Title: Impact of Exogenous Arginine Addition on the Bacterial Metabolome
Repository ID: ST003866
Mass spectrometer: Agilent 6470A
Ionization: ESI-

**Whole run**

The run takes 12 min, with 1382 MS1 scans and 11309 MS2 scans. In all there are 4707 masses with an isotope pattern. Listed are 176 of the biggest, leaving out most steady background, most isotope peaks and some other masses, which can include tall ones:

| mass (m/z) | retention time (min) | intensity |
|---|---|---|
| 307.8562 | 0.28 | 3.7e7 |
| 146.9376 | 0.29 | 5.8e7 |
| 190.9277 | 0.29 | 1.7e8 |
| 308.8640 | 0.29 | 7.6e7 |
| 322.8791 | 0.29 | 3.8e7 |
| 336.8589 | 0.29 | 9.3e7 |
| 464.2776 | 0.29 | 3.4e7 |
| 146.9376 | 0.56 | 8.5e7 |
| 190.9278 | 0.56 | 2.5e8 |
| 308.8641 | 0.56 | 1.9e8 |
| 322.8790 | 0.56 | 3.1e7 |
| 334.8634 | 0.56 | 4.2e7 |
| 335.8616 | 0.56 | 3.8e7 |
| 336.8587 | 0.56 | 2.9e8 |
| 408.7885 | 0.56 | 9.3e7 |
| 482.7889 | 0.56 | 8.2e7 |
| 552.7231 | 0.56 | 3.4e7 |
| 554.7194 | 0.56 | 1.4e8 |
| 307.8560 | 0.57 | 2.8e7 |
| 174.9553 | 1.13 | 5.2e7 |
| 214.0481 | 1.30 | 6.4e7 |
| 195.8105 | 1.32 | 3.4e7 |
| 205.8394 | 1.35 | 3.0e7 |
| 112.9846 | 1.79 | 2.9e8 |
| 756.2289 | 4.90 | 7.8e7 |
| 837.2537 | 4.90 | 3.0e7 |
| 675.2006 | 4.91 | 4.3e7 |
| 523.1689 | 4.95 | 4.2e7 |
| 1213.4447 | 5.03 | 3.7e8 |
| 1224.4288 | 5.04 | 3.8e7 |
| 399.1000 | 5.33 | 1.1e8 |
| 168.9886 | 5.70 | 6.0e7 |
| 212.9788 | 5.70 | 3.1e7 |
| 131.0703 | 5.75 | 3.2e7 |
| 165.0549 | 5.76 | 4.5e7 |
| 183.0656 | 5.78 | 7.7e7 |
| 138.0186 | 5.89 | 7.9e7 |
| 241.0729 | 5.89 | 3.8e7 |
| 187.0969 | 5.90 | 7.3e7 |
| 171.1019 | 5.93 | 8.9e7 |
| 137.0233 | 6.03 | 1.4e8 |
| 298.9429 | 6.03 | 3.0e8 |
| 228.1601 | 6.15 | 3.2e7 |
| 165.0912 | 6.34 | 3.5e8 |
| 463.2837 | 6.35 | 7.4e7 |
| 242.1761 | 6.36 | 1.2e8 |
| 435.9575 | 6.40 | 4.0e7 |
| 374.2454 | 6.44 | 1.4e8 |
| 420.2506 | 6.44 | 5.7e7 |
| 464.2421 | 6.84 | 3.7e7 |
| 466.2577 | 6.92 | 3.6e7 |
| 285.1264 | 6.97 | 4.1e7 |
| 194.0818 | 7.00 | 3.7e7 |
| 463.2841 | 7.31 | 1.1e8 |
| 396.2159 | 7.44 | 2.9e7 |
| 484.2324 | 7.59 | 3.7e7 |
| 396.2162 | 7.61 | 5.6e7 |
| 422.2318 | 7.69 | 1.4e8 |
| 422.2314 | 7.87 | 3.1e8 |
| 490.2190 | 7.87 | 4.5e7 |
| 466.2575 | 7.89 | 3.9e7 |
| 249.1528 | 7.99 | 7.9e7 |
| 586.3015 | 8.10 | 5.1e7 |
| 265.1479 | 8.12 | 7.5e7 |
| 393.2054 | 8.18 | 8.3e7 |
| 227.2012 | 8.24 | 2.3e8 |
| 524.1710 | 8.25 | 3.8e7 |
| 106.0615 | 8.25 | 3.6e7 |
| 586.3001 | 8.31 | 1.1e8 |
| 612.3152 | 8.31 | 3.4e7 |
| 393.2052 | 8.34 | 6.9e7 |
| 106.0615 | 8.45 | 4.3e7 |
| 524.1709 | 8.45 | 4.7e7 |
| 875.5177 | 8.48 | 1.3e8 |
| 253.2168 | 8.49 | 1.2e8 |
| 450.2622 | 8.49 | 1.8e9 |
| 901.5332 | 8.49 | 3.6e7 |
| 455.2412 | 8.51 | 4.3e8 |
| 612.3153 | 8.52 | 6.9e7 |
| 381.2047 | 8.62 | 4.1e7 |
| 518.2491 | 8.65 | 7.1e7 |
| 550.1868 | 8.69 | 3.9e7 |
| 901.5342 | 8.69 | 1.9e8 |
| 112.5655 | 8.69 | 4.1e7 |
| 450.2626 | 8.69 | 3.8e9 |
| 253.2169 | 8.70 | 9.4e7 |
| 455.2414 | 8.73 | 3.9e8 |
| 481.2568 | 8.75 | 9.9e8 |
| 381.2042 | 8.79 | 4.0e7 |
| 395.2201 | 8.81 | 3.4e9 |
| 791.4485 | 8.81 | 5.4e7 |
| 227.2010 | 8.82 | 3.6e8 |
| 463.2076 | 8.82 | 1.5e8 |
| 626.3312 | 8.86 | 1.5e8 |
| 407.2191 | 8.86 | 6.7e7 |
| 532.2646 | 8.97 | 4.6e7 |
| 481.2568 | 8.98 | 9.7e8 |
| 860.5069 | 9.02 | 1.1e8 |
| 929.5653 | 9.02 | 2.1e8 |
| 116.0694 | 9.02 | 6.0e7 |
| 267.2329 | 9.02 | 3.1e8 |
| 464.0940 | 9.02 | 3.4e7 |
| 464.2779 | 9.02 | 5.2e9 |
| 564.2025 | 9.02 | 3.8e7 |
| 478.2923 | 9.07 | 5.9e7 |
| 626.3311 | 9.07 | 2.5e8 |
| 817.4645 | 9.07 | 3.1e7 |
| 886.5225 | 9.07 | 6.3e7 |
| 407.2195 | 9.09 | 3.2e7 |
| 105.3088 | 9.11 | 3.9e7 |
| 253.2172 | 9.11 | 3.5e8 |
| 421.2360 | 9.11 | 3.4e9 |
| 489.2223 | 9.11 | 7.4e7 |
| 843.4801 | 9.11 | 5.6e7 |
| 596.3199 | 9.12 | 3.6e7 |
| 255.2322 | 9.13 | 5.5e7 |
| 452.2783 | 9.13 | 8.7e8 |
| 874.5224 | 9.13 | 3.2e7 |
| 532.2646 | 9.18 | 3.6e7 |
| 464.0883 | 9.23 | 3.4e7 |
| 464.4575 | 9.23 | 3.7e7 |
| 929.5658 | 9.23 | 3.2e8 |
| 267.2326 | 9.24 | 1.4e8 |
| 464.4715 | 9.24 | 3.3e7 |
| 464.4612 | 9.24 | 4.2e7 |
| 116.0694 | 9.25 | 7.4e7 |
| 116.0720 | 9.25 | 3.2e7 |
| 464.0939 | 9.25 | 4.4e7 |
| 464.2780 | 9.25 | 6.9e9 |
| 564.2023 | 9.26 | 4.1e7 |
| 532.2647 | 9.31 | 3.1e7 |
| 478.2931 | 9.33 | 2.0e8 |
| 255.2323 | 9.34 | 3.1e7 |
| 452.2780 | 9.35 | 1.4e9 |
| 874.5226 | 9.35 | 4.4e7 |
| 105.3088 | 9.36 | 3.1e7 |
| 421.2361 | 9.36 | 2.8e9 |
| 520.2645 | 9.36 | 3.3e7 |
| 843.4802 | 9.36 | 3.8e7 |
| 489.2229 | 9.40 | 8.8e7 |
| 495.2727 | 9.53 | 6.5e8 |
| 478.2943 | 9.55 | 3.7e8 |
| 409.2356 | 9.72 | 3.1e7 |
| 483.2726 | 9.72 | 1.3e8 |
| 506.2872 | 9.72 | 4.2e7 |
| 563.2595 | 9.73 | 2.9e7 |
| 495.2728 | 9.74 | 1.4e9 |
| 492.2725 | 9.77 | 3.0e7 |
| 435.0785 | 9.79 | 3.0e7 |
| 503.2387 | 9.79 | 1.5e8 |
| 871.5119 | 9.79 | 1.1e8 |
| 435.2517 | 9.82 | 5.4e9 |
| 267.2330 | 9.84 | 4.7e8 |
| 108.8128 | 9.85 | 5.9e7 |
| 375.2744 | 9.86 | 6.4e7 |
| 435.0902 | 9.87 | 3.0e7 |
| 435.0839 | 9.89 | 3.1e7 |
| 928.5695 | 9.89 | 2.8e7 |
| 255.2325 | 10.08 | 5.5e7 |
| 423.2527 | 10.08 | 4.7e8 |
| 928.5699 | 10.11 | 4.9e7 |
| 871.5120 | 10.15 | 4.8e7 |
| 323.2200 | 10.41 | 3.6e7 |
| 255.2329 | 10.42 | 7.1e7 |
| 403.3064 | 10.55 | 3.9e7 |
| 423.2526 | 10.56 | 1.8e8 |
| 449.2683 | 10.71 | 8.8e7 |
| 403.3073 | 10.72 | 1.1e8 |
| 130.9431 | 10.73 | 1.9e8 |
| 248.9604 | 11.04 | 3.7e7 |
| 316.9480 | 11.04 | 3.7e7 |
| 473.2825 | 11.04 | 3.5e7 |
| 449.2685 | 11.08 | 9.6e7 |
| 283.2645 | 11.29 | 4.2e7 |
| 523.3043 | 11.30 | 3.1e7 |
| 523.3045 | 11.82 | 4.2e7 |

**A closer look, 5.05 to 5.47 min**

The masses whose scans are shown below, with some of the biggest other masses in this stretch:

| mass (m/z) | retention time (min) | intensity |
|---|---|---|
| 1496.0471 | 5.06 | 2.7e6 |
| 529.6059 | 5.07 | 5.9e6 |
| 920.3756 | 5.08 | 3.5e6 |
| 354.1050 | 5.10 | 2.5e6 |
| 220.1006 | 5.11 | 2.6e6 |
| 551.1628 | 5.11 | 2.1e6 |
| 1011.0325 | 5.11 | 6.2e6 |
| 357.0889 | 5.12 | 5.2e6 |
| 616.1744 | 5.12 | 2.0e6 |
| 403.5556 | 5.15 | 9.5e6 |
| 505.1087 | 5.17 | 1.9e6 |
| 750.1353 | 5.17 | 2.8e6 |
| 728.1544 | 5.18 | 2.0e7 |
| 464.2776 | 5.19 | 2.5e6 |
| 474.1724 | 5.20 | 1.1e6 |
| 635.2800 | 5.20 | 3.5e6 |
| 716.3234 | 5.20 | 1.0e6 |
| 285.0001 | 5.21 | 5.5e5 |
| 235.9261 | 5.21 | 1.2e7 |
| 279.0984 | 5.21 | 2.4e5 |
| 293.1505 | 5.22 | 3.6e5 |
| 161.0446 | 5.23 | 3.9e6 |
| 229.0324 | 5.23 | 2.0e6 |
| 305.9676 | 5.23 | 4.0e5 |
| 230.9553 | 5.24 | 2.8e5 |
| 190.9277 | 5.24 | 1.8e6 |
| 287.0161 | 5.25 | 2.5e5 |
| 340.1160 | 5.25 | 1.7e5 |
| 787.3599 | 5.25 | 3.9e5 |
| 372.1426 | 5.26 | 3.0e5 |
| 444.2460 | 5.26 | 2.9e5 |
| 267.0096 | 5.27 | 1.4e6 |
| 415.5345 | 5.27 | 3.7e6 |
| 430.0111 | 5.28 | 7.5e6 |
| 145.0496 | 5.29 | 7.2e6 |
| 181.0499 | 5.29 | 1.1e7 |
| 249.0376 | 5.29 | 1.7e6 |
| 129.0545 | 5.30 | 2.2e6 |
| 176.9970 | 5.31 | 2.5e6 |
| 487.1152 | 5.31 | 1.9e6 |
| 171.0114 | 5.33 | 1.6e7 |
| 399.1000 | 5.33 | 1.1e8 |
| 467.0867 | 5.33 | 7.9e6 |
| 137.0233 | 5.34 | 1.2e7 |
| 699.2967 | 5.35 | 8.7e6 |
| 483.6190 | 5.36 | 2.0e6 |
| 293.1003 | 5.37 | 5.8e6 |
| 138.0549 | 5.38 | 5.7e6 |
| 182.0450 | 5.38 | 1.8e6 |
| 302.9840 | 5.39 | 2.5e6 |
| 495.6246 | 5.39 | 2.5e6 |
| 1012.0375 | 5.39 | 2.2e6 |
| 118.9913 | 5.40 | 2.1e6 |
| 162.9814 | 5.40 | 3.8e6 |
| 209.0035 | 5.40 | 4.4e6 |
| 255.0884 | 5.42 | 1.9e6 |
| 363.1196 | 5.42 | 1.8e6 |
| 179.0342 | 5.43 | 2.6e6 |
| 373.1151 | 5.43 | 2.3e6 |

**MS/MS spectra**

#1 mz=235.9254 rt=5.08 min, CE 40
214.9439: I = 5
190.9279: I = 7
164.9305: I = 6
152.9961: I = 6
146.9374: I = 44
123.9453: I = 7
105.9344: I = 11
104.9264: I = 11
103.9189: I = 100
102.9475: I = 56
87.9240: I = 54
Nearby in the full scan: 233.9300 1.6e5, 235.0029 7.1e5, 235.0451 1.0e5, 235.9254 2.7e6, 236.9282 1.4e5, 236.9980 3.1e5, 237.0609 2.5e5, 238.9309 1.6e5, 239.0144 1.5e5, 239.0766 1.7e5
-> Reads as inorganic or metal-containing ion. Estimated probability 0.80.

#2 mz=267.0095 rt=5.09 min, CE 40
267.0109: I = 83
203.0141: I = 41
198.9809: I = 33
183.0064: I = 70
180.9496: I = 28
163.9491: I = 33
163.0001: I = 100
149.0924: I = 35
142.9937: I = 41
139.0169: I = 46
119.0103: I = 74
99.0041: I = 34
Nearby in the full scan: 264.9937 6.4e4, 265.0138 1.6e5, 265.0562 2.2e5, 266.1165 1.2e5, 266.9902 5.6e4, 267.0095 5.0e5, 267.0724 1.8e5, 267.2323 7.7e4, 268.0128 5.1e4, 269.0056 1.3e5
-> Tentative composition C7H5F6O4-. Estimated probability 0.59.
Structure candidates for C7H6F6O4 [M-H]-, most likely first: 2,2,3,3,4,4-hexafluoroheptanedioic acid, O=C(O)CCC(F)(F)C(F)(F)C(F)(F)C(=O)O, p=0.20 | something else, p=0.80

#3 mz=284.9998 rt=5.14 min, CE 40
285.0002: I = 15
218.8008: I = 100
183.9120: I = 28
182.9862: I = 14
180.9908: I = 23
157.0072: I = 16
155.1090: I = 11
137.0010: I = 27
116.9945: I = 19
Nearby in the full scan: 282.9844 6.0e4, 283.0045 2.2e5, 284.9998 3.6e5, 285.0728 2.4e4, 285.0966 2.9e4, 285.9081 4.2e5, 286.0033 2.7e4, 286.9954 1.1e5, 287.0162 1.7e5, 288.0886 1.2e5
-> The ion is C7H4F7O4-. A better scan would help confirm this. Much of the strong signal is not assigned to this ion.

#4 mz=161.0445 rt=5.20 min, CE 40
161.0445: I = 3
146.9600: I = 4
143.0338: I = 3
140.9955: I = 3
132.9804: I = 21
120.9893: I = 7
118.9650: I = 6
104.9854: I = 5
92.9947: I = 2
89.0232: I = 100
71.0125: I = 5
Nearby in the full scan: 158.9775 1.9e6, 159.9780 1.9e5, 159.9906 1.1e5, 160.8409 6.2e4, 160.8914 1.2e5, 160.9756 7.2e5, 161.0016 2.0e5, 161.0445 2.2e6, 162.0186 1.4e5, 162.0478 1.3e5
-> Assigned ions: 89.0232 C3H5O3-, 71.0125 C3H3O2-. The ion is C6H9O5-. Estimated probability 0.91.

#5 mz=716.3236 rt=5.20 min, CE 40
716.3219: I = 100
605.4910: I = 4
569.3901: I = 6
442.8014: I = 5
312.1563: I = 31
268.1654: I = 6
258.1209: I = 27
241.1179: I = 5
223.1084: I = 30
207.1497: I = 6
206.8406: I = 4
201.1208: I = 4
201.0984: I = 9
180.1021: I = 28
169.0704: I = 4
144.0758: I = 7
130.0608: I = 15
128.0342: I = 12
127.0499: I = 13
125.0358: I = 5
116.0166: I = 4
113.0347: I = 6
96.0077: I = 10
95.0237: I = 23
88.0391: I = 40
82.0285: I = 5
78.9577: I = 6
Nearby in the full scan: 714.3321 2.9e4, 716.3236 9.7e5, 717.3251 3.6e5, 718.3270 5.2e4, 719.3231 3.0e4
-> Unknown.

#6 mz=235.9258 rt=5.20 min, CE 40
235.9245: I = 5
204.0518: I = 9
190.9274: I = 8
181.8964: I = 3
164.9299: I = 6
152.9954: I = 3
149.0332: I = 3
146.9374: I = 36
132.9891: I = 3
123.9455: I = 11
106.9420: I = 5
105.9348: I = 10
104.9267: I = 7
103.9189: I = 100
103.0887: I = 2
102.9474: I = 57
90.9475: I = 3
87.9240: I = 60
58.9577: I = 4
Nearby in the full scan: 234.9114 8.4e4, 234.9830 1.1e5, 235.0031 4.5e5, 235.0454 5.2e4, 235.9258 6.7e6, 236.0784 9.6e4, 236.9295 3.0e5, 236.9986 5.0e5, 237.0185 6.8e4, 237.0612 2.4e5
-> Reads as inorganic or metal-containing ion. Estimated probability 0.80.

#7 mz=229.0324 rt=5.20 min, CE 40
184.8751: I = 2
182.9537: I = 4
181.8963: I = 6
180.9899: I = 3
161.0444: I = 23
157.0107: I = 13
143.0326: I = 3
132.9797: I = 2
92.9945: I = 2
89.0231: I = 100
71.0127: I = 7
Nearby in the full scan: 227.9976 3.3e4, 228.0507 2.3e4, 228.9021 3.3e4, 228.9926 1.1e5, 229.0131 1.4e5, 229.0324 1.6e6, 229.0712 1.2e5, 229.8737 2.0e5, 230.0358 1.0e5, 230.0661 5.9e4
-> Likely formula C6H10O5 ([M-H+HCOONa]-, ion C7H10NaO7-). Another ion of the same compound would help confirm this. Estimated probability 0.80.

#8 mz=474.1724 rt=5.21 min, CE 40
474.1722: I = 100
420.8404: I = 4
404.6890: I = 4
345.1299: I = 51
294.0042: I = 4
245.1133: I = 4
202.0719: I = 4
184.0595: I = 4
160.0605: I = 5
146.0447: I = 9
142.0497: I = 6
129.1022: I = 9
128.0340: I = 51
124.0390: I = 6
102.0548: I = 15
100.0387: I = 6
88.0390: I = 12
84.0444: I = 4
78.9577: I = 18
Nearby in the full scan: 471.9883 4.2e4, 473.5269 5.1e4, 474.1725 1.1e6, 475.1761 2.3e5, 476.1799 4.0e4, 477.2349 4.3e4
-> Assigned product ions: 345.1299 C14H21N2O8-, 128.0340 C5H6NO3-. Tentative composition C19H28N3O11-. Estimated probability 0.79.

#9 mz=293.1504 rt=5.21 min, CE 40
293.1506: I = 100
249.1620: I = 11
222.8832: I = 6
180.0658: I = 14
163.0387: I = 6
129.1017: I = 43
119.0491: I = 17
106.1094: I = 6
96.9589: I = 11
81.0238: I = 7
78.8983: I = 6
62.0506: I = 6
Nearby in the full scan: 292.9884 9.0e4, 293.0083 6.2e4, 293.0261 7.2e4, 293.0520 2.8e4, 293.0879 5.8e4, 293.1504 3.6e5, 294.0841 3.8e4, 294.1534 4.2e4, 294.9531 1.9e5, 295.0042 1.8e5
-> Likely formula C15H22N2O4 ([M-H]-, ion C15H21N2O4-). Estimated probability 0.92. Class: Carboxylic acids and derivatives. A better scan would help confirm this.
Structure candidates for C15H22N2O4 [M-H]-, most likely first: H-Leu-Tyr-OH, CC(C)CC(N)C(=O)NC(Cc1ccc(O)cc1)C(=O)O, p=0.22 | Ile-Tyr, CCC(C)C(N)C(=O)NC(Cc1ccc(O)cc1)C(=O)O, p=0.10 | 2-(6-aminohexanoylamino)-3-(4-hydroxyphenyl)propanoic acid, NCCCCCC(=O)NC(Cc1ccc(O)cc1)C(=O)O, p=0.03 | something else, p=0.65

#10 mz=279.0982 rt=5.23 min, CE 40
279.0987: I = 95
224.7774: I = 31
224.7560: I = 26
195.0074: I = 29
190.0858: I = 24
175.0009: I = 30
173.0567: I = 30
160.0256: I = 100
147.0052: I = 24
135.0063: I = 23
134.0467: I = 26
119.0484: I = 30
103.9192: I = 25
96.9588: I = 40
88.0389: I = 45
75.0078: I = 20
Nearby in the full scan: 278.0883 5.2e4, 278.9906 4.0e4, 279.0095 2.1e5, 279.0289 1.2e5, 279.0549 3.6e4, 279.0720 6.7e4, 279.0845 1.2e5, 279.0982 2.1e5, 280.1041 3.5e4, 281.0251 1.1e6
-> Tentatively CC(NC(=O)C(Cc1ccc(O)cc1)NC=O)C(=O)O or a related isomer (C13H16N2O5, [M-H]-). Estimated probability 0.52. Class: Carboxylic acids and derivatives. A better scan would help confirm this. The spectrum may be mixed.

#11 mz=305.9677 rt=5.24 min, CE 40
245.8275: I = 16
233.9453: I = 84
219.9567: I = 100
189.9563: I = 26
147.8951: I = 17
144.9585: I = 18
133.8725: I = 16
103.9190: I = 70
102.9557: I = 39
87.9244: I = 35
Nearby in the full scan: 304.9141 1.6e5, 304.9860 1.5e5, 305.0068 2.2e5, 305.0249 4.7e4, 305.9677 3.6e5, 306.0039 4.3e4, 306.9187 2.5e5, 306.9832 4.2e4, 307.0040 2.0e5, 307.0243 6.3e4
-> Reads as inorganic or metal-containing ion. Estimated probability 0.80.

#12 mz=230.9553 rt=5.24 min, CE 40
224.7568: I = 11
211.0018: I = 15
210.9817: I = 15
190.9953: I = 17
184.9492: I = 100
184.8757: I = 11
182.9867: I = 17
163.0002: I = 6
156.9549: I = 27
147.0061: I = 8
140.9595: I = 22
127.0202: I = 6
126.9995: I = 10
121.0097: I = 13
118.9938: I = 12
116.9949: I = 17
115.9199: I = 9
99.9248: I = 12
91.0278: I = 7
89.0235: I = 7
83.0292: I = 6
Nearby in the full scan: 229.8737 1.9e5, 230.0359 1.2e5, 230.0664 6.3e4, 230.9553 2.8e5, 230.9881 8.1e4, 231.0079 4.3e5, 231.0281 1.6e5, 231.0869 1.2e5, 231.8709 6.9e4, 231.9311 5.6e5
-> Mass differences fit CH2O2 to 184.9492. The spectrum may be mixed.

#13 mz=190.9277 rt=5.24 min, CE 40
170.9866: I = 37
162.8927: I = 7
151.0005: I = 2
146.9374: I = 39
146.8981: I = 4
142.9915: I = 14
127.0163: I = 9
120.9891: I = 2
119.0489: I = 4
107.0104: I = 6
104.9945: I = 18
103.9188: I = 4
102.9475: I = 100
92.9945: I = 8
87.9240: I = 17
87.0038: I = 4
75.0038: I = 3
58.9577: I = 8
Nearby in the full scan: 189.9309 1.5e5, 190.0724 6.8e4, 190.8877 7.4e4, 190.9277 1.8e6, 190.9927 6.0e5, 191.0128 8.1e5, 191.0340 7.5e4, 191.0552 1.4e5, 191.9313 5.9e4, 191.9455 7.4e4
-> Reads as inorganic or metal-containing ion. Estimated probability 0.80. The spectrum may be mixed.

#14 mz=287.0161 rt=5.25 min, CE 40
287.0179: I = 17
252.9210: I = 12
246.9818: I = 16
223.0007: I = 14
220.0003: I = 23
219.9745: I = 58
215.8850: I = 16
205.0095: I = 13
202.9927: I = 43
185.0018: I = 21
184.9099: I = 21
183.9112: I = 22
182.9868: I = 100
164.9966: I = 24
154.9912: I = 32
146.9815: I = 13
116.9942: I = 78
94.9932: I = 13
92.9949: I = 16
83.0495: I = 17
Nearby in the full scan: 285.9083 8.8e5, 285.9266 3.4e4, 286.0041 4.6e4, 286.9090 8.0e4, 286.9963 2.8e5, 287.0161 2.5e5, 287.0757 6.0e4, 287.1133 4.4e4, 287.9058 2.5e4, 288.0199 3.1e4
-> Tentative composition C7H6F7O4-. Another ion of the same compound would help confirm this. Estimated probability 0.83. The spectrum may be mixed.

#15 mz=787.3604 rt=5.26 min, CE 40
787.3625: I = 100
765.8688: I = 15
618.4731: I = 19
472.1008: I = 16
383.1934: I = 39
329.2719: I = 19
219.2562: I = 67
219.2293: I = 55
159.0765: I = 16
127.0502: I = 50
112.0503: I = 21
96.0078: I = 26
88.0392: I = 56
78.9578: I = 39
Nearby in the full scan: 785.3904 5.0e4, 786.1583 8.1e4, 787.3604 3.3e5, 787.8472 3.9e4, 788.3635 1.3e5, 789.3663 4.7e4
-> Unknown.

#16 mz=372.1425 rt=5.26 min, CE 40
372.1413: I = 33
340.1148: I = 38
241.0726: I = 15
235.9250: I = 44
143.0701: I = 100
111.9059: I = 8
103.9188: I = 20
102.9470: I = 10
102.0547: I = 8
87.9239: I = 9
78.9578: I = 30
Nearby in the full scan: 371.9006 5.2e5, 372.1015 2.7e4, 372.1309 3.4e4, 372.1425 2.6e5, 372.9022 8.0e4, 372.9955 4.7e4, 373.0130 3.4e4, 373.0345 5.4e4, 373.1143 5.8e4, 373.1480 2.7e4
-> Mass differences fit CH4O to 340.1148. The spectrum may be mixed.

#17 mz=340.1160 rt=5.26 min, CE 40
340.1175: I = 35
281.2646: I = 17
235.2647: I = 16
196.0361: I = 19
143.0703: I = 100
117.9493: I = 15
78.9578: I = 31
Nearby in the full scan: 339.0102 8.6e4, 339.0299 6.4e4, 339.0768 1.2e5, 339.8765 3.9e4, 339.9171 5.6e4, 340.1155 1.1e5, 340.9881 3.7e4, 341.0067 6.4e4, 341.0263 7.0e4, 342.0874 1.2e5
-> Ranked ion formulas (unconfirmed): C12H23NO8P-, score 0.53. If C12H23NO8P-: assigned ions: 196.0361 C5H11NO5P-, 143.0703 C7H11O3-, 78.9578 O3P-.

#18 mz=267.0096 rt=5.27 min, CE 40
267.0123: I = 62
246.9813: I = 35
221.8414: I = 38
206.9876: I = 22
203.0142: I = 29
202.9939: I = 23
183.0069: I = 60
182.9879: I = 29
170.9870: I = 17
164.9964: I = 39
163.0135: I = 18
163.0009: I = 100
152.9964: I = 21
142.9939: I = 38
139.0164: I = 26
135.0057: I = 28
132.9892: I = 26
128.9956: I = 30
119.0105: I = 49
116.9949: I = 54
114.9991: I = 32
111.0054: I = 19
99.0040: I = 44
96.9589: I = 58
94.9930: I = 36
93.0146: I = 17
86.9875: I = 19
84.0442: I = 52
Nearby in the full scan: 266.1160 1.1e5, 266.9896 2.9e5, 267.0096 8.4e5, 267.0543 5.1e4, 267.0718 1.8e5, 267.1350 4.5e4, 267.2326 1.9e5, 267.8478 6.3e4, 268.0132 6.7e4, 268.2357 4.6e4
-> Fragments: 119.0105 C5H2F3-, 116.9949 C5F3-, 114.9991 C5HF2O-, 99.0040 C5HF2-. Tentative composition C7H5F6O4-. Estimated probability 0.71. The spectrum may be mixed.

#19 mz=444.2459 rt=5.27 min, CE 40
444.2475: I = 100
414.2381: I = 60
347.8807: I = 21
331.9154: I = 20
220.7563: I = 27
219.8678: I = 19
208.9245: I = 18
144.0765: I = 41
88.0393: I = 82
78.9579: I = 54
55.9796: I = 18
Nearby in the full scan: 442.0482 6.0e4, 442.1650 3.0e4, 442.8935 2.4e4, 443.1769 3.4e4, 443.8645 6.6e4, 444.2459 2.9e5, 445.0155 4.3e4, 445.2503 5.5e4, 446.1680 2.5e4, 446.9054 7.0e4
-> Unknown.

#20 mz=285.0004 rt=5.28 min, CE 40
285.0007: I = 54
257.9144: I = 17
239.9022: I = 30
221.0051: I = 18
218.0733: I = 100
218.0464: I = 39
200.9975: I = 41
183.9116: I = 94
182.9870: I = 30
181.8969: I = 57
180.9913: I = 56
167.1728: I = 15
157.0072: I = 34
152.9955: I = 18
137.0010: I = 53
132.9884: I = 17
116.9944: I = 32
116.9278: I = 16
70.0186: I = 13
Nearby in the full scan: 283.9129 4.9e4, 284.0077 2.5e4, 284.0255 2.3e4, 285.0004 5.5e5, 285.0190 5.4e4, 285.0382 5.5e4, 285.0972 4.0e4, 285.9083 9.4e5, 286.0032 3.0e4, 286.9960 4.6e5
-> Tentative composition C7H4F7O4-. A better scan would help confirm this. Much of the strong signal is not assigned to this ion.

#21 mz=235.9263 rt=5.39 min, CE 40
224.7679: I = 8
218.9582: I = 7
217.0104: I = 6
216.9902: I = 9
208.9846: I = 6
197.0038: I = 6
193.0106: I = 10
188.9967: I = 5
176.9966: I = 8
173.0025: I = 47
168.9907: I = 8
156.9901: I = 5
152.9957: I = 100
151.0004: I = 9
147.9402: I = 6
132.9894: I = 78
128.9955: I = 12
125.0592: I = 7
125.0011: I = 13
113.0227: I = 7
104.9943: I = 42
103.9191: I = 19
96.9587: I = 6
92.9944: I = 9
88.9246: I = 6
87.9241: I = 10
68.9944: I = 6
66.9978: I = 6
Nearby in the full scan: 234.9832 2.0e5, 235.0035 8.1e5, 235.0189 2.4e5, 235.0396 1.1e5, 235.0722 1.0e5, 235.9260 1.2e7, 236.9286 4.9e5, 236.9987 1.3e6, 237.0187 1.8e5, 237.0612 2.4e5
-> Reads as inorganic or metal-containing ion. A better scan would help confirm this. Estimated probability 0.78.

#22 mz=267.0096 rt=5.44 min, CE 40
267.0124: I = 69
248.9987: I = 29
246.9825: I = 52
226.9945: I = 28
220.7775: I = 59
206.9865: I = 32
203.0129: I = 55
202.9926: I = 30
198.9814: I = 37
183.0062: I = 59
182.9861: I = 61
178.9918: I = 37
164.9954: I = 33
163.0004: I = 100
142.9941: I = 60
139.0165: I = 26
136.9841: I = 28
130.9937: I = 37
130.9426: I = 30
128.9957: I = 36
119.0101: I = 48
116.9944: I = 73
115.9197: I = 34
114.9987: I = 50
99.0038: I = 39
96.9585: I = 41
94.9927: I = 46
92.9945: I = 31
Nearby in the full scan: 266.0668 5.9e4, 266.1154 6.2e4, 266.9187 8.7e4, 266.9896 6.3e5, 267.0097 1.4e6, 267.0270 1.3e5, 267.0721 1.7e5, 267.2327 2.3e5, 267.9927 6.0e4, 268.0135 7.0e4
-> Fragments: 203.0129 C6H4F5O2-, 183.0062 C6H3F4O2-, 182.9861 C6F5O-, 119.0101 C5H2F3-, 116.9944 C5F3-, 114.9987 C5HF2O-. Tentative composition C7H5F6O4-. Estimated probability 0.67.

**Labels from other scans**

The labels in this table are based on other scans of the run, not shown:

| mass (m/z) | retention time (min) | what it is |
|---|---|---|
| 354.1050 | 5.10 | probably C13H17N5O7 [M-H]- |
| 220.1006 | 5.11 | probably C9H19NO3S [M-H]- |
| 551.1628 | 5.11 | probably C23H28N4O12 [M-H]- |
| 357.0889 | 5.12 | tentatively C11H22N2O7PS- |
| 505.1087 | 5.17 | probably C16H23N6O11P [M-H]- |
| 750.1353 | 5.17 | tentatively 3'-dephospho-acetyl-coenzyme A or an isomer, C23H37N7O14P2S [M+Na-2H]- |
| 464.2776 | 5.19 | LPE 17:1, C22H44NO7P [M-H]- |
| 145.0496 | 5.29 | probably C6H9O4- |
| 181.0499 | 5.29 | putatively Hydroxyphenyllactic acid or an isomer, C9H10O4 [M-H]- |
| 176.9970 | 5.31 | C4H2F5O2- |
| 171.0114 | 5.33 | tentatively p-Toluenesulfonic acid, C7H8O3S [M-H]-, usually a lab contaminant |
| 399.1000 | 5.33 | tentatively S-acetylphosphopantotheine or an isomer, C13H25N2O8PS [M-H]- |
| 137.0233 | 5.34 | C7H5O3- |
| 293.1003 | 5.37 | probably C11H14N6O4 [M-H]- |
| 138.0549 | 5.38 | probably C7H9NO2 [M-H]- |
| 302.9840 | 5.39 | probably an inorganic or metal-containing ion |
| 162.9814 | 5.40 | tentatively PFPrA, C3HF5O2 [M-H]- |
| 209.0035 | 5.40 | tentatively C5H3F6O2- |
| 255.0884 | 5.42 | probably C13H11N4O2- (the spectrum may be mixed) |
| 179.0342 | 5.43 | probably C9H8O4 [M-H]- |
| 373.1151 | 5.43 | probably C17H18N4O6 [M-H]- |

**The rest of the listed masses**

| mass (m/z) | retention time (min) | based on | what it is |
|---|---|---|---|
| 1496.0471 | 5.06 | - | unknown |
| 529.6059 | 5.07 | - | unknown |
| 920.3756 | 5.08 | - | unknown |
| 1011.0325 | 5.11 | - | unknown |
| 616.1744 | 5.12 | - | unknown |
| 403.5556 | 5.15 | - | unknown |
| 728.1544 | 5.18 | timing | probably [M-H]- of the molecule that gives 750.1353 (tentatively 3'-dephospho-acetyl-coenzyme A or an isomer) |
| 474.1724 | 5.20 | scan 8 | tentatively C19H28N3O11- |
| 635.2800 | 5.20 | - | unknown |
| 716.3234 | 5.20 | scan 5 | unknown |
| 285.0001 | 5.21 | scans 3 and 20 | probably C7H4F7O4- (the spectrum may be mixed) |
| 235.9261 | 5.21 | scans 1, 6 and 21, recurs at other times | probably an inorganic or metal-containing ion (perhaps background, or a peak's tail) |
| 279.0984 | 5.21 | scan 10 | tentatively CC(NC(=O)C(Cc1ccc(O)cc1)NC=O)C(=O)O or an isomer, C13H16N2O5 [M-H]- (the spectrum may be mixed) |
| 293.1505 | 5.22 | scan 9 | probably C15H22N2O4 [M-H]- |
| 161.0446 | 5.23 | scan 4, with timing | probably [M-H]- of the molecule that gives 229.0324 (C6H10O5) |
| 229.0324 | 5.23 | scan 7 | probably C6H10O5 [M-H+HCOONa]- |
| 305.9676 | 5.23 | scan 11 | probably an inorganic or metal-containing ion |
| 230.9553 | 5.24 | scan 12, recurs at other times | unknown (perhaps background, or a peak's tail) |
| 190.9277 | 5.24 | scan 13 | probably an inorganic or metal-containing ion |
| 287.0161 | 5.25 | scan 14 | tentatively C7H6F7O4- (the spectrum may be mixed) |
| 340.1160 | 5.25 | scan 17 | unknown |
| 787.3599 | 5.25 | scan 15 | unknown |
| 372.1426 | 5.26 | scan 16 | unknown |
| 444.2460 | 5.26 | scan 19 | unknown |
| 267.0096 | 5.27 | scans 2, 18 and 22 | tentatively C7H5F6O4- |
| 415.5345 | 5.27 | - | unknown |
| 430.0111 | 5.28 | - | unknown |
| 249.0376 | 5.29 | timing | probably [M-H+HCOONa]- of the molecule that gives 181.0499 (putatively Hydroxyphenyllactic acid or an isomer) |
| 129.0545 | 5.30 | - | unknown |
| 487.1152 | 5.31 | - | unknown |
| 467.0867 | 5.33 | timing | probably [M-H+HCOONa]- of the molecule that gives 399.1000 (tentatively S-acetylphosphopantotheine or an isomer) |
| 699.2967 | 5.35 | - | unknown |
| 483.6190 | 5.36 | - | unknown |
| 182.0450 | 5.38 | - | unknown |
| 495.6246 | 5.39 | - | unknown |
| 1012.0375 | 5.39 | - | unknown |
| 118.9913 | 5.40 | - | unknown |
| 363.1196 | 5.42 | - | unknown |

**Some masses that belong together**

- At 5.17 min, 2 masses probably come from one molecule, tentatively 3'-dephospho-acetyl-coenzyme A or an isomer (C23H37N7O14P2S): 750.1353 [M+Na-2H]- and 728.1544 [M-H]-.
- At 5.23 min, 2 masses probably come from one molecule, C6H10O5: 229.0324 [M-H+HCOONa]- and 161.0446 [M-H]-.
- At 5.29 min, 2 masses probably come from one molecule, putatively Hydroxyphenyllactic acid or an isomer (C9H10O4): 181.0499 [M-H]- and 249.0376 [M-H+HCOONa]-.
- At 5.33 min, 2 masses probably come from one molecule, tentatively S-acetylphosphopantotheine or an isomer (C13H25N2O8PS): 399.1000 [M-H]- and 467.0867 [M-H+HCOONa]-.